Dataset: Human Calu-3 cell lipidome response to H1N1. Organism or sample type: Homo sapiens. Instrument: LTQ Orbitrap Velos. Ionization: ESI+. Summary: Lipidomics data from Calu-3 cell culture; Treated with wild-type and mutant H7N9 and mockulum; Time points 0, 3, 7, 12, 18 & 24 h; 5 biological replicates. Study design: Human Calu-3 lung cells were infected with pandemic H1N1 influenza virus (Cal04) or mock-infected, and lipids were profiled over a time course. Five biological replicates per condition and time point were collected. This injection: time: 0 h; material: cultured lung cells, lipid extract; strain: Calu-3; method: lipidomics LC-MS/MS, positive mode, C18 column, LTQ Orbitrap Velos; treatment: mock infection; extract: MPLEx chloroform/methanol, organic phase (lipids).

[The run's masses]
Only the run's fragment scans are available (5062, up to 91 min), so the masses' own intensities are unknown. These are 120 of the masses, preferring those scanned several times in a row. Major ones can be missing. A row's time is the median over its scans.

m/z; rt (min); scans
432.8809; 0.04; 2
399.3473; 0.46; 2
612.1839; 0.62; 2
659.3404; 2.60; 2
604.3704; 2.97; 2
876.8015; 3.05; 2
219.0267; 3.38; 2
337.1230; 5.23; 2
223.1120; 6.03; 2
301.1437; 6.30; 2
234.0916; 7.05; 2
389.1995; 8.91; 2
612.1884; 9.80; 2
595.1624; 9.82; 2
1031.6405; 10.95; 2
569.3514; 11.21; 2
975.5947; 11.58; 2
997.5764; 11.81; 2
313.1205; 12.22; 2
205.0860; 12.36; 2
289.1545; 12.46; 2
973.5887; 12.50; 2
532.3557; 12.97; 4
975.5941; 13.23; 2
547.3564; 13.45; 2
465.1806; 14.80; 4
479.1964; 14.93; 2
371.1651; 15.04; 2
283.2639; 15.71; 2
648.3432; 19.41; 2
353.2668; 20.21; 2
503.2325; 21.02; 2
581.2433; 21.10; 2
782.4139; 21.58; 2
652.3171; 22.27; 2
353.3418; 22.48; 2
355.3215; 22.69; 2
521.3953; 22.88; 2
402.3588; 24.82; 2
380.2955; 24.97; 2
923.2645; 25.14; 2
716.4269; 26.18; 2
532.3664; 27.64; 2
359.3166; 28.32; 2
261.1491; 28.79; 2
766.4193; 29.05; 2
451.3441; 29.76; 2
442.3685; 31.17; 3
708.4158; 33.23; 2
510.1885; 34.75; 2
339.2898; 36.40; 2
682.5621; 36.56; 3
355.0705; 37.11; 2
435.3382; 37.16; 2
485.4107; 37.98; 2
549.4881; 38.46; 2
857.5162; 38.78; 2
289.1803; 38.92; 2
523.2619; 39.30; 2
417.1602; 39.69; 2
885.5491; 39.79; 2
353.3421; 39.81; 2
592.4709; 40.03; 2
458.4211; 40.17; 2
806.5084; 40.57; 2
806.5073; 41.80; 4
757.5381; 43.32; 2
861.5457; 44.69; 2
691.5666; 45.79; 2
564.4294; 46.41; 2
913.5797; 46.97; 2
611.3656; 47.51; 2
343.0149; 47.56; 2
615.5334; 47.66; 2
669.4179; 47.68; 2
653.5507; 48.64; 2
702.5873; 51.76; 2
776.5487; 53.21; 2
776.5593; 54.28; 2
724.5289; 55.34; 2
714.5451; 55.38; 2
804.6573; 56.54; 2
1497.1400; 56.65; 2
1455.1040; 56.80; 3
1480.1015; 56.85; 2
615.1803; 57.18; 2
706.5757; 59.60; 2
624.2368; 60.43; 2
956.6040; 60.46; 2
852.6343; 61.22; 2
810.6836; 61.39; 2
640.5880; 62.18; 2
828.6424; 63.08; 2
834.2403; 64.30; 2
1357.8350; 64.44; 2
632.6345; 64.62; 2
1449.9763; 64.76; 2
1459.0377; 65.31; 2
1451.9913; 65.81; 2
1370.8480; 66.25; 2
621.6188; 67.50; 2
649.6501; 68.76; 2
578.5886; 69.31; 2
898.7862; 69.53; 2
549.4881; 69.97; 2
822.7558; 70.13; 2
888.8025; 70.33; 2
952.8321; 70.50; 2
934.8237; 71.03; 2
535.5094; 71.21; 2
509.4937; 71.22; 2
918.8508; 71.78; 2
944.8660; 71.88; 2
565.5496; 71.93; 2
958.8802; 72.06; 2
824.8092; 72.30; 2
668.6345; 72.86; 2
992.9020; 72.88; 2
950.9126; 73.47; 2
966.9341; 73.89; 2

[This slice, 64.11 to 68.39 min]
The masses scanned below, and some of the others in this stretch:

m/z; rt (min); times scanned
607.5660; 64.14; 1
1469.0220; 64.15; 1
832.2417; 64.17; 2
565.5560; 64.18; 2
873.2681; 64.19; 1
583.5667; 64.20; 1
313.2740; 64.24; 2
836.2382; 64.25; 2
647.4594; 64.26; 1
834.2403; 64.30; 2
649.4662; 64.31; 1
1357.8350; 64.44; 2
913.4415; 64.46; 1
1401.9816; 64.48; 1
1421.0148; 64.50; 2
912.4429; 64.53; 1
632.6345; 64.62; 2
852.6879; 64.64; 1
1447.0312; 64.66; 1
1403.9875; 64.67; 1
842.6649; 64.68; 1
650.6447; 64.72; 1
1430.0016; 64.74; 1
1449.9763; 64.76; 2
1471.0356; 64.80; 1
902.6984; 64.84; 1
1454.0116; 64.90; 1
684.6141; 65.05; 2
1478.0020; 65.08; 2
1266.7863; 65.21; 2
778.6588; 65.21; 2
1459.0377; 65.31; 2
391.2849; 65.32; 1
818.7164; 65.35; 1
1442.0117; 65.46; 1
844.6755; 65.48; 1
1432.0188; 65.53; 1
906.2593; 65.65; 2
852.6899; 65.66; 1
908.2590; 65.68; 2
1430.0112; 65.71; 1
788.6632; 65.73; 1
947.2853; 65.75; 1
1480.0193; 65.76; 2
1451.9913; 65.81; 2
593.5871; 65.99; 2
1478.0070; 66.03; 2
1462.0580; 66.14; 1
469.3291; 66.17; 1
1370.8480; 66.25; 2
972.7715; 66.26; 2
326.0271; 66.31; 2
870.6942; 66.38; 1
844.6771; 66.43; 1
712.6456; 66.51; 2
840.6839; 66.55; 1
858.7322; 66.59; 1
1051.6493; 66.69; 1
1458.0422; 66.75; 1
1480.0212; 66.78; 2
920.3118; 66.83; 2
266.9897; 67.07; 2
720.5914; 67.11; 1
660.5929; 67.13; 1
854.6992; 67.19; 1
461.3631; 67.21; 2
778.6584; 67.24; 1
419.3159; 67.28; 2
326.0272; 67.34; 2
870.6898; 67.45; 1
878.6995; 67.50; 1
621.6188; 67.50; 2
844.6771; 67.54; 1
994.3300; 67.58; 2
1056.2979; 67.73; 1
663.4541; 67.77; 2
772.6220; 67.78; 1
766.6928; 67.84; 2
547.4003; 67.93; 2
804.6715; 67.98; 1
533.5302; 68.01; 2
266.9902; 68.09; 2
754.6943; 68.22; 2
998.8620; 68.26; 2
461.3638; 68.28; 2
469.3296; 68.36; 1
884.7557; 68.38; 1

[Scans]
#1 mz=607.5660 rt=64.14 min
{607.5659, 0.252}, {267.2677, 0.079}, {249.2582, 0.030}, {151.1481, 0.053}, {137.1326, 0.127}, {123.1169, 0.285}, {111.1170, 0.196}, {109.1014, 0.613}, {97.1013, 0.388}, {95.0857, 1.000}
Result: Ion formula C39H75O4+; adduct and structure open. (p = 1.00).
Peaks:
- 95.0857 C7H11+
- 97.1013 C7H13+
- 109.1014 C8H13+
- 111.1170 C8H15+
- 123.1169 C9H15+
- 137.1326 C10H17+
- 151.1481 C11H19+
- 267.2677 C18H35O+
- 607.5659 C39H75O4+ (precursor)

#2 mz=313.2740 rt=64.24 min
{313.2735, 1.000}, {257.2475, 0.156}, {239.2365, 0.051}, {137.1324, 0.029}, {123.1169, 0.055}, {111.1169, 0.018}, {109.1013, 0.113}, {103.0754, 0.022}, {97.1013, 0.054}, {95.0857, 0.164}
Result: Ion formula C19H37O3+; adduct and structure open. (p = 1.00).
Peaks:
- 95.0857 C7H11+
- 97.1013 C7H13+
- 103.0754 C5H11O2+
- 109.1013 C8H13+
- 111.1169 C8H15+
- 123.1169 C9H15+
- 137.1324 C10H17+
- 239.2365 C16H31O+ loss of C3H6O2
- 257.2475 C16H33O2+ loss of C3H4O
- 313.2735 C19H37O3+ (precursor)

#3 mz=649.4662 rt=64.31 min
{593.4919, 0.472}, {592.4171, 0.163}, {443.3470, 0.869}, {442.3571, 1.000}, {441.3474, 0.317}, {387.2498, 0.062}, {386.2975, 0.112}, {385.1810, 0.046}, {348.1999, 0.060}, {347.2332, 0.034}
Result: Tentative composition C42H64O3P+. What was isolated is the M+2 isotope of that ion.

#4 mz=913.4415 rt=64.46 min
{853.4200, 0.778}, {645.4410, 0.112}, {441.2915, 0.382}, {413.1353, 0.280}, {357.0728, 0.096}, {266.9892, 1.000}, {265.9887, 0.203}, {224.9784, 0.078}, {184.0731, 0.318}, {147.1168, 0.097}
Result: Losses from the precursor: C2H4O2 to 853.4200. Fragments with one fitting formula: 147.1168 C11H15+. No formula scored well. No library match.

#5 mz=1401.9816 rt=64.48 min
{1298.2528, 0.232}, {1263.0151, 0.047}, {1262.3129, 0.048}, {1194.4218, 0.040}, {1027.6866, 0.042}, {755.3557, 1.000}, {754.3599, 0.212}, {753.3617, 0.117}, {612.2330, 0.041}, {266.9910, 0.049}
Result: Tentative composition C77H143O17P2+. Another ion of the same compound would help confirm this. Much of the strong signal is not assigned to this ion.

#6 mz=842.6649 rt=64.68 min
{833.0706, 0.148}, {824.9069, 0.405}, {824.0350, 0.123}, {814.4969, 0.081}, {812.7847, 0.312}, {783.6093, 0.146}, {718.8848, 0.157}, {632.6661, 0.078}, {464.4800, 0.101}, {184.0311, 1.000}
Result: Tentatively the lipid PC 40:2 (C48H92NO8P, [M+H]+).

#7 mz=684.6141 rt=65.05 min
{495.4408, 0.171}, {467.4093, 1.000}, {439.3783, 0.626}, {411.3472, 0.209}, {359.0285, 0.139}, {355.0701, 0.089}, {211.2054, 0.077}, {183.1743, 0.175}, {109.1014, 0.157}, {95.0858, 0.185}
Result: Level 3: TG 38:0 | C41H78O6 | [M+NH4]+.
Peaks:
- 95.0858 C7H11+
- 109.1014 C8H13+
- 183.1743 C12H23O+
- 211.2054 C14H27O+
- 411.3472 C25H47O4+
- 439.3783 C27H51O4+
- 467.4093 C29H55O4+
- 495.4408 C31H59O4+

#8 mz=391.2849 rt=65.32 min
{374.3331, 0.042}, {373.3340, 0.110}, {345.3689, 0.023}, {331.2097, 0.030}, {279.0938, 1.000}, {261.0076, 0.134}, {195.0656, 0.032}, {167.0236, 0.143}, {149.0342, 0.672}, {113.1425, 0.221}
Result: Tentative composition C24H39O4+. This scan alone may not settle the call. Much of the strong signal is not assigned to this ion.

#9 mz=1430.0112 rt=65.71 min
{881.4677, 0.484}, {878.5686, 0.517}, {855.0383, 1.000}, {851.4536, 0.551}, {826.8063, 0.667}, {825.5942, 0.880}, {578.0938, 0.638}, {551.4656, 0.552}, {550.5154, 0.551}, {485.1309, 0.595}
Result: Tentative composition C79H147O17P2+. Another ion of the same compound would help confirm this. Much of the strong signal is not assigned to this ion.

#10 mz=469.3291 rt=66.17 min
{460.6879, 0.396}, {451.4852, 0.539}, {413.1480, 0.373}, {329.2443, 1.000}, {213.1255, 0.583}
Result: Tentative composition C28H46NaO4+. (p = 0.54).
Peaks:
- 213.1255 C13H18NaO+
- 329.2443 C20H34NaO2+

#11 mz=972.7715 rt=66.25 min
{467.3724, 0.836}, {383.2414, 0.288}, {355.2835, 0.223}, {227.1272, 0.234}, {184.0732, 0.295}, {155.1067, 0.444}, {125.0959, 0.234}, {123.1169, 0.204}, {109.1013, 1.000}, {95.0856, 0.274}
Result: Fragments with one fitting formula: 155.1067 C9H15O2+, 123.1169 C9H15+, 109.1013 C8H13+, 95.0856 C7H11+. No formula scored well. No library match.

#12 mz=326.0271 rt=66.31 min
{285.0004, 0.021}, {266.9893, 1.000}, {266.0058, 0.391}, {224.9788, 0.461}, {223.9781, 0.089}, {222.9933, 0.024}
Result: Losses from the precursor: C2H4O2 to 266.0058. Tentative formulas, best first: C12H12N3O4S2+, score 0.81. Top candidate: [M+H]+ of C12H11N3O4S2. If C12H12N3O4S2+: peaks explained: 266.9893 C10H7N2O3S2+, 266.0058 C10H8N3O2S2+, 224.9788 C8H5N2O2S2+. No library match.

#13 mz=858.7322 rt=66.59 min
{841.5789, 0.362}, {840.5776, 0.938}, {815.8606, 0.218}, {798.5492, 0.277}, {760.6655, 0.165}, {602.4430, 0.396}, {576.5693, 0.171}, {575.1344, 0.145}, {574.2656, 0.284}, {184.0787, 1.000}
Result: Tentative composition C50H101NO7P+.

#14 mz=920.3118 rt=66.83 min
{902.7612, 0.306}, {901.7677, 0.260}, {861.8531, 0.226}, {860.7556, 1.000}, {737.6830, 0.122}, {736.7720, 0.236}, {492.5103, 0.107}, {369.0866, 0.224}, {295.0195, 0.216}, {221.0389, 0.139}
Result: Reads as siloxane background ion. This scan alone may not settle the call. (p = 0.93)

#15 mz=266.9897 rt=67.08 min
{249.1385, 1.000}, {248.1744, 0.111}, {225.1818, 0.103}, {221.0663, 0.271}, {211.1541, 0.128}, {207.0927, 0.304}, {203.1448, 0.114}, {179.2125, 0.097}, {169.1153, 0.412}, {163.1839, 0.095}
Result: Reads as inorganic or metal-containing ion. This scan alone may not settle the call. (p = 0.78)

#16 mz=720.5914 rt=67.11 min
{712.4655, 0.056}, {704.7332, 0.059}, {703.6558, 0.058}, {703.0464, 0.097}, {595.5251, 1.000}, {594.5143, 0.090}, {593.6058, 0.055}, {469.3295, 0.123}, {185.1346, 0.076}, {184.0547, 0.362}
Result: Tentative composition C40H83NO7P+. This scan alone may not settle the call.

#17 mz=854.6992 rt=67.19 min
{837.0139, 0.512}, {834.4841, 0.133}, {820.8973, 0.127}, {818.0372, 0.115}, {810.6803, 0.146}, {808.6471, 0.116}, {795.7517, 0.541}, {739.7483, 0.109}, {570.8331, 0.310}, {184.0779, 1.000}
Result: Tentative composition C50H97NO7P+.

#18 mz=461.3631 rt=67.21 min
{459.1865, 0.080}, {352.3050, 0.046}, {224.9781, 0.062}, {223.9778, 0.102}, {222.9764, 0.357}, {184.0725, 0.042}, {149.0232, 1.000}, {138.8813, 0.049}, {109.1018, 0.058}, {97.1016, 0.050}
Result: Ion C29H49O4+, likely [M+H]+ of C29H48O4; structure open. This scan alone may not settle the call. (p = 0.80).
Peaks:
- 97.1016 C7H13+
- 109.1018 C8H13+
- 149.0232 C8H5O3+
Chance of each structure for C29H48O4 [M+H]+:
- 1-O-decyl 2-O-undecyl benzene-1,2-dicarboxylate, CCCCCCCCCCCOC(=O)c1ccccc1C(=O)OCCCCCCCCCC: 12%
- 2-henicosoxycarbonylbenzoic acid, CCCCCCCCCCCCCCCCCCCCCOC(=O)c1ccccc1C(=O)O: 4%
- 1-O-octyl 2-O-tridecyl benzene-1,2-dicarboxylate, CCCCCCCCCCCCCOC(=O)c1ccccc1C(=O)OCCCCCCCC: 3%
- something else: 81%

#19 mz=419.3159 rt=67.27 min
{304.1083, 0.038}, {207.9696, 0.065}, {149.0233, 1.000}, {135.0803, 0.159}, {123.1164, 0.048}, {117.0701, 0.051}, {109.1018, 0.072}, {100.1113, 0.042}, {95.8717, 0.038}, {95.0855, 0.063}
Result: Ion C26H43O4+, likely [M+H]+ of C26H42O4; structure open. (p = 0.84).
Peaks:
- 95.0855 C7H11+
- 109.1018 C8H13+
- 117.0701 C9H9+
- 123.1164 C9H15+
- 135.0803 C9H11O+
- 149.0233 C8H5O3+

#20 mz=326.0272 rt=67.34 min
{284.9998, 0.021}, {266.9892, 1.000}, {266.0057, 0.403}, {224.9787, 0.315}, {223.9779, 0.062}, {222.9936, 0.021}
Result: Losses from the precursor: C2H4O2 to 266.0057. Tentative formulas, best first: C12H12N3O4S2+, score 0.73. Top candidate: [M+H]+ of C12H11N3O4S2. If C12H12N3O4S2+: peaks explained: 266.9892 C10H7N2O3S2+, 266.0057 C10H8N3O2S2+, 224.9787 C8H5N2O2S2+. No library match.

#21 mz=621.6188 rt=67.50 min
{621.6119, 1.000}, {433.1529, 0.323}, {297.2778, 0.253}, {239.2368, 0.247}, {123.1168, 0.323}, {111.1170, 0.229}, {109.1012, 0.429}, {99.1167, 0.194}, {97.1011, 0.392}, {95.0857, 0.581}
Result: Tentative formulas, best first: C41H81O3+, score 0.50. Top candidate: [M+H]+ of C41H80O3. If C41H81O3+: peaks explained: 297.2778 C19H37O2+, 239.2368 C16H31O+, 123.1168 C9H15+, 111.1170 C8H15+, 109.1012 C8H13+, 99.1167 C7H15+, 97.1011 C7H13+, 95.0857 C7H11+. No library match.

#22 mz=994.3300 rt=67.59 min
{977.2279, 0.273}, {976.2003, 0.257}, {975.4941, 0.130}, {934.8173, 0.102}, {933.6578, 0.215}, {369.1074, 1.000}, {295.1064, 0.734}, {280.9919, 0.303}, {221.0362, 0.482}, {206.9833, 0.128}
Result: Reads as siloxane background ion. This scan alone may not settle the call. (p = 0.93)

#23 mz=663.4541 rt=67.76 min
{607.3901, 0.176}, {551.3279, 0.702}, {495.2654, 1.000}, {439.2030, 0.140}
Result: [M+H]+ of C42H63O4P, probably Tris(2,4-di-tert-butylphenyl)phosphate, CC(C)(C)c1ccc(OP(=O)(Oc2ccc(C(C)(C)C)cc2C(C)(C)C)Oc2ccc(C(C)(C)C)cc2C(C)(C)C)c(C(C)(C)C)c1. (p = 0.80).
Peaks:
- 439.2030 C26H32O4P+
- 495.2654 C30H40O4P+
- 551.3279 C34H48O4P+
- 607.3901 C38H56O4P+ loss of C4H8
Chance of each structure for C42H63O4P [M+H]+:
- Tris(2,4-di-tert-butylphenyl)phosphate, CC(C)(C)c1ccc(OP(=O)(Oc2ccc(C(C)(C)C)cc2C(C)(C)C)Oc2ccc(C(C)(C)C)cc2C(C)(C)C)c(C(C)(C)C)c1: 80%
- tris(3,5-ditert-butylphenyl) phosphate, CC(C)(C)c1cc(OP(=O)(Oc2cc(C(C)(C)C)cc(C(C)(C)C)c2)Oc2cc(C(C)(C)C)cc(C(C)(C)C)c2)cc(C(C)(C)C)c1: 4%
- something else: 16%

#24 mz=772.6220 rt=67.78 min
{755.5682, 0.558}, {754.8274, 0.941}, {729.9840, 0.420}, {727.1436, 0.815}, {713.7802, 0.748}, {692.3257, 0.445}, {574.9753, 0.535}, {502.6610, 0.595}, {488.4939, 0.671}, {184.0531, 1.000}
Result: Likely the lipid PC O-36:2 (C44H86NO7P, [M+H]+).

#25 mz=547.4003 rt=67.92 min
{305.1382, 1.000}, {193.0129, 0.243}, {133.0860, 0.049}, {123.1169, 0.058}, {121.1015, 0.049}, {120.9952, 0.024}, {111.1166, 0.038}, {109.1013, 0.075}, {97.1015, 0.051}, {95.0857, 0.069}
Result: Ion C33H55O6+, likely [M+H]+ of C33H54O6; structure open. (p = 0.95).
Peaks:
- 95.0857 C7H11+
- 97.1015 C7H13+
- 109.1013 C8H13+
- 121.1015 C9H13+
- 123.1169 C9H15+
- 193.0129 C9H5O5+
- 305.1382 C17H21O5+
Chance of each structure for C33H54O6 [M+H]+:
- Tris(2-ethylhexyl)trimellitate, CCCCC(CC)COC(=O)c1ccc(C(=O)OCC(CC)CCCC)c(C(=O)OCC(CC)CCCC)c1: 25%
- trioctyl benzene-1,2,4-tricarboxylate, CCCCCCCCOC(=O)c1ccc(C(=O)OCCCCCCCC)c(C(=O)OCCCCCCCC)c1: 19%
- tris(6-methylheptyl) benzene-1,2,4-tricarboxylate, CC(C)CCCCCOC(=O)c1ccc(C(=O)OCCCCCC(C)C)c(C(=O)OCCCCCC(C)C)c1: 5%
- something else: 51%

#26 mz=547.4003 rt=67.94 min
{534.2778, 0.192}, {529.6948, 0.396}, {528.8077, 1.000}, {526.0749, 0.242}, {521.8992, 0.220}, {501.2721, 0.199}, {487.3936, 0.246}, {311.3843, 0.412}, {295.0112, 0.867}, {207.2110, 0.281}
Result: Ion formula C33H55O6+; adduct and structure open. This scan alone may not settle the call.

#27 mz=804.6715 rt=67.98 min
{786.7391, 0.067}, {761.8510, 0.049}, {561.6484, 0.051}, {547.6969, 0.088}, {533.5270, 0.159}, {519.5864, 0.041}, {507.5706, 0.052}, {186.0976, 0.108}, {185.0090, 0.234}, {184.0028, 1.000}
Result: Tentative composition C49H90NO7+. (p = 0.59).
Peaks:
- 519.5864 C37H75+

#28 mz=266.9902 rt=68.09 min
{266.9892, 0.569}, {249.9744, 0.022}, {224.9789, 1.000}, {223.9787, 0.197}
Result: Reads as inorganic or metal-containing ion. (p = 0.80)

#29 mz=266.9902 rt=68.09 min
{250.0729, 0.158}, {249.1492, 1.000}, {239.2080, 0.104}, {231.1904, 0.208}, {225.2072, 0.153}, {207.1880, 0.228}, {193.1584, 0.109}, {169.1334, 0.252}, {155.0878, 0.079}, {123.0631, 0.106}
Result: Reads as inorganic or metal-containing ion. This scan alone may not settle the call. (p = 0.78)

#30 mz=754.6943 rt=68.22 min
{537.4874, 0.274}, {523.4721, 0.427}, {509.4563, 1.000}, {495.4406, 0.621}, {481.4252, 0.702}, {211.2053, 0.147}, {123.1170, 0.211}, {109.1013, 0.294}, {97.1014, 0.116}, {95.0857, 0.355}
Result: triacylglycerol; TG 43:0; C46H88O6; [M+NH4]+.
Peaks:
- 95.0857 C7H11+
- 97.1014 C7H13+
- 109.1013 C8H13+
- 123.1170 C9H15+
- 211.2053 C14H27O+
- 481.4252 C30H57O4+
- 495.4406 C31H59O4+
- 509.4563 C32H61O4+
- 523.4721 C33H63O4+
- 537.4874 C34H65O4+

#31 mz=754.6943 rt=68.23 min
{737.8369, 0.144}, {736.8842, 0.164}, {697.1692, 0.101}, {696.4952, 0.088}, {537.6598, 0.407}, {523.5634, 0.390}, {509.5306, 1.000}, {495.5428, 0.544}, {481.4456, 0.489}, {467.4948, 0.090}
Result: Ion formula C46H92NO6+; adduct and structure open. This scan alone may not settle the call.

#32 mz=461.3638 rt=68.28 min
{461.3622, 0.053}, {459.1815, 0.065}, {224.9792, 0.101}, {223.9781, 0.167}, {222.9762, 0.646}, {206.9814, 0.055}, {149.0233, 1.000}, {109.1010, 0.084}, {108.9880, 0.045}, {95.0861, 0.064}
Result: Tentative composition C29H49O4+. This scan alone may not settle the call. (p = 0.70).
Peaks:
- 95.0861 C7H11+
- 109.1010 C8H13+
- 149.0233 C8H5O3+
- 461.3622 C29H49O4+ (precursor)
Chance of each structure for C29H48O4 [M+H]+:
- 1-O-decyl 2-O-undecyl benzene-1,2-dicarboxylate, CCCCCCCCCCCOC(=O)c1ccccc1C(=O)OCCCCCCCCCC: 11%
- something else: 89%

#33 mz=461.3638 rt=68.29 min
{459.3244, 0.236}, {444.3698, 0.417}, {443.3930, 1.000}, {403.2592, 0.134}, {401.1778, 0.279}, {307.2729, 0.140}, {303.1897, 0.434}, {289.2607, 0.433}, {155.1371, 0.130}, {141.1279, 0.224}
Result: Tentative composition C29H49O4+. This scan alone may not settle the call.

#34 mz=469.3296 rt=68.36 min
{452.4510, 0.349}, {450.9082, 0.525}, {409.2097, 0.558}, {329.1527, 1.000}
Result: Tentative composition C28H46NaO4+. This scan alone may not settle the call.

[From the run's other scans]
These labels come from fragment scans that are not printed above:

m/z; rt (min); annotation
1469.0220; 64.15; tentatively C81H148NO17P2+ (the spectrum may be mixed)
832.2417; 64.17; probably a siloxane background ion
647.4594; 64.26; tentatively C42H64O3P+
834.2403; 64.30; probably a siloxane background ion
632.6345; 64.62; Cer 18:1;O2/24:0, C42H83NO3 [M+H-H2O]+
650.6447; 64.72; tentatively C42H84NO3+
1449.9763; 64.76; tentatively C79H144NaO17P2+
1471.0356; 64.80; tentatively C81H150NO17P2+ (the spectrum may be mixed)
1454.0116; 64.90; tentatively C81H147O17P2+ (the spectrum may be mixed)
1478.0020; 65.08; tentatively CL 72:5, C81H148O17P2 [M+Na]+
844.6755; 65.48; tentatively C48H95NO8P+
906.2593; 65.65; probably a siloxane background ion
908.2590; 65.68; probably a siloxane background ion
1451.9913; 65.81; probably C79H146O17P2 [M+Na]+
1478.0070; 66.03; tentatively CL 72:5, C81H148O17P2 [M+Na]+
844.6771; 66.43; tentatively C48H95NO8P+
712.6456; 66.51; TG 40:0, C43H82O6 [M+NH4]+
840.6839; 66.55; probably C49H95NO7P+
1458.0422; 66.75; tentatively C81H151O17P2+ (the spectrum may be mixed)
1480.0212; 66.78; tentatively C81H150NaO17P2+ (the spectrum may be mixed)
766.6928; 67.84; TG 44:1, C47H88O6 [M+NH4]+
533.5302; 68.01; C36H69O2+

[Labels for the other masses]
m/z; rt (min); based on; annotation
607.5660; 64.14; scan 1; C39H75O4+
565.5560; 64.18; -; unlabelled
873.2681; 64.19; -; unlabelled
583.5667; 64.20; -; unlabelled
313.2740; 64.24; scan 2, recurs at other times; C19H37O3+ (perhaps background, or a peak's tail)
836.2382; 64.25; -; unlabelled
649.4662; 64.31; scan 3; perhaps an isotope peak of C42H64O3P+
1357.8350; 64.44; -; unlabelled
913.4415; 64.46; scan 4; unlabelled
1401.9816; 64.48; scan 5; tentatively C77H143O17P2+ (the spectrum may be mixed)
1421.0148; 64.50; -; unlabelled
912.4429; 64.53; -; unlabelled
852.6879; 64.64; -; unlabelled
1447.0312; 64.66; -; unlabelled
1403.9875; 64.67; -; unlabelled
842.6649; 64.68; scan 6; tentatively PC 40:2, C48H92NO8P [M+H]+
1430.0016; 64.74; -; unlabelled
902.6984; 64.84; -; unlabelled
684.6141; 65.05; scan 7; TG 38:0, C41H78O6 [M+NH4]+
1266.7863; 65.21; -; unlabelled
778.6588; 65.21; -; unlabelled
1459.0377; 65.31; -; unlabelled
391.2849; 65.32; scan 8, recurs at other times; tentatively C24H39O4+ (the spectrum may be mixed) (perhaps background, or a peak's tail)
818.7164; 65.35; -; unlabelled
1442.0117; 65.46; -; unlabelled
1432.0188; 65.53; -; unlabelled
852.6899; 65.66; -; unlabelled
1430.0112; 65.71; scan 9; tentatively C79H147O17P2+ (the spectrum may be mixed)
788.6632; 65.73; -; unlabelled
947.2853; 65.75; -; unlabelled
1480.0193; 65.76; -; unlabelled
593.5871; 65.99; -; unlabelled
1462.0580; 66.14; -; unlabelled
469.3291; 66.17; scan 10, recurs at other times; tentatively C28H46NaO4+ (perhaps background, or a peak's tail)
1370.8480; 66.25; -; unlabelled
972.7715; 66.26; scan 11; unlabelled
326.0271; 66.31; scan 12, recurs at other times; unlabelled (perhaps background, or a peak's tail)
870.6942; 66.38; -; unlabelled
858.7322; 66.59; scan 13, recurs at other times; tentatively C50H101NO7P+ (perhaps background, or a peak's tail)
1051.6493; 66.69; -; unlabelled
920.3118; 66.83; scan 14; probably a siloxane background ion
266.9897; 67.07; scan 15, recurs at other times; probably an inorganic or metal-containing ion (perhaps background, or a peak's tail)
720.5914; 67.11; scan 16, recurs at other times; tentatively C40H83NO7P+ (perhaps background, or a peak's tail)
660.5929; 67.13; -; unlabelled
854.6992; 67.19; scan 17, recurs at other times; tentatively C50H97NO7P+ (perhaps background, or a peak's tail)
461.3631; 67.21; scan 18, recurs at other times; probably C29H48O4 [M+H]+ (perhaps background, or a peak's tail)
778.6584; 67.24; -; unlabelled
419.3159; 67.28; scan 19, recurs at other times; probably C26H42O4 [M+H]+ (perhaps background, or a peak's tail)
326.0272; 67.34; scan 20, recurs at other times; unlabelled (perhaps background, or a peak's tail)
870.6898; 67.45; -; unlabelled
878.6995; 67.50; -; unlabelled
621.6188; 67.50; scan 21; unlabelled
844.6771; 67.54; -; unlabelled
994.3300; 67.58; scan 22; probably a siloxane background ion
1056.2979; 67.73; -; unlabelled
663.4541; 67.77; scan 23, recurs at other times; likely Tris(2,4-di-tert-butylphenyl)phosphate, C42H63O4P [M+H]+, usually a lab contaminant (perhaps background, or a peak's tail)
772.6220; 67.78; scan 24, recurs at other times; likely PC O-36:2, C44H86NO7P [M+H]+ (perhaps background, or a peak's tail)
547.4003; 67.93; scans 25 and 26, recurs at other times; probably C33H54O6 [M+H]+ (perhaps background, or a peak's tail)
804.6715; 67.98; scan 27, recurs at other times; tentatively C49H90NO7+ (perhaps background, or a peak's tail)
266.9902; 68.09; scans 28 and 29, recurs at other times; probably an inorganic or metal-containing ion (perhaps background, or a peak's tail)
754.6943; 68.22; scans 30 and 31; TG 43:0, C46H88O6 [M+NH4]+
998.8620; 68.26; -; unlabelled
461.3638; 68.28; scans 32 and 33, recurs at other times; tentatively C29H49O4+ (perhaps background, or a peak's tail)
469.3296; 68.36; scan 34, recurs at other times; tentatively C28H46NaO4+ (perhaps background, or a peak's tail)
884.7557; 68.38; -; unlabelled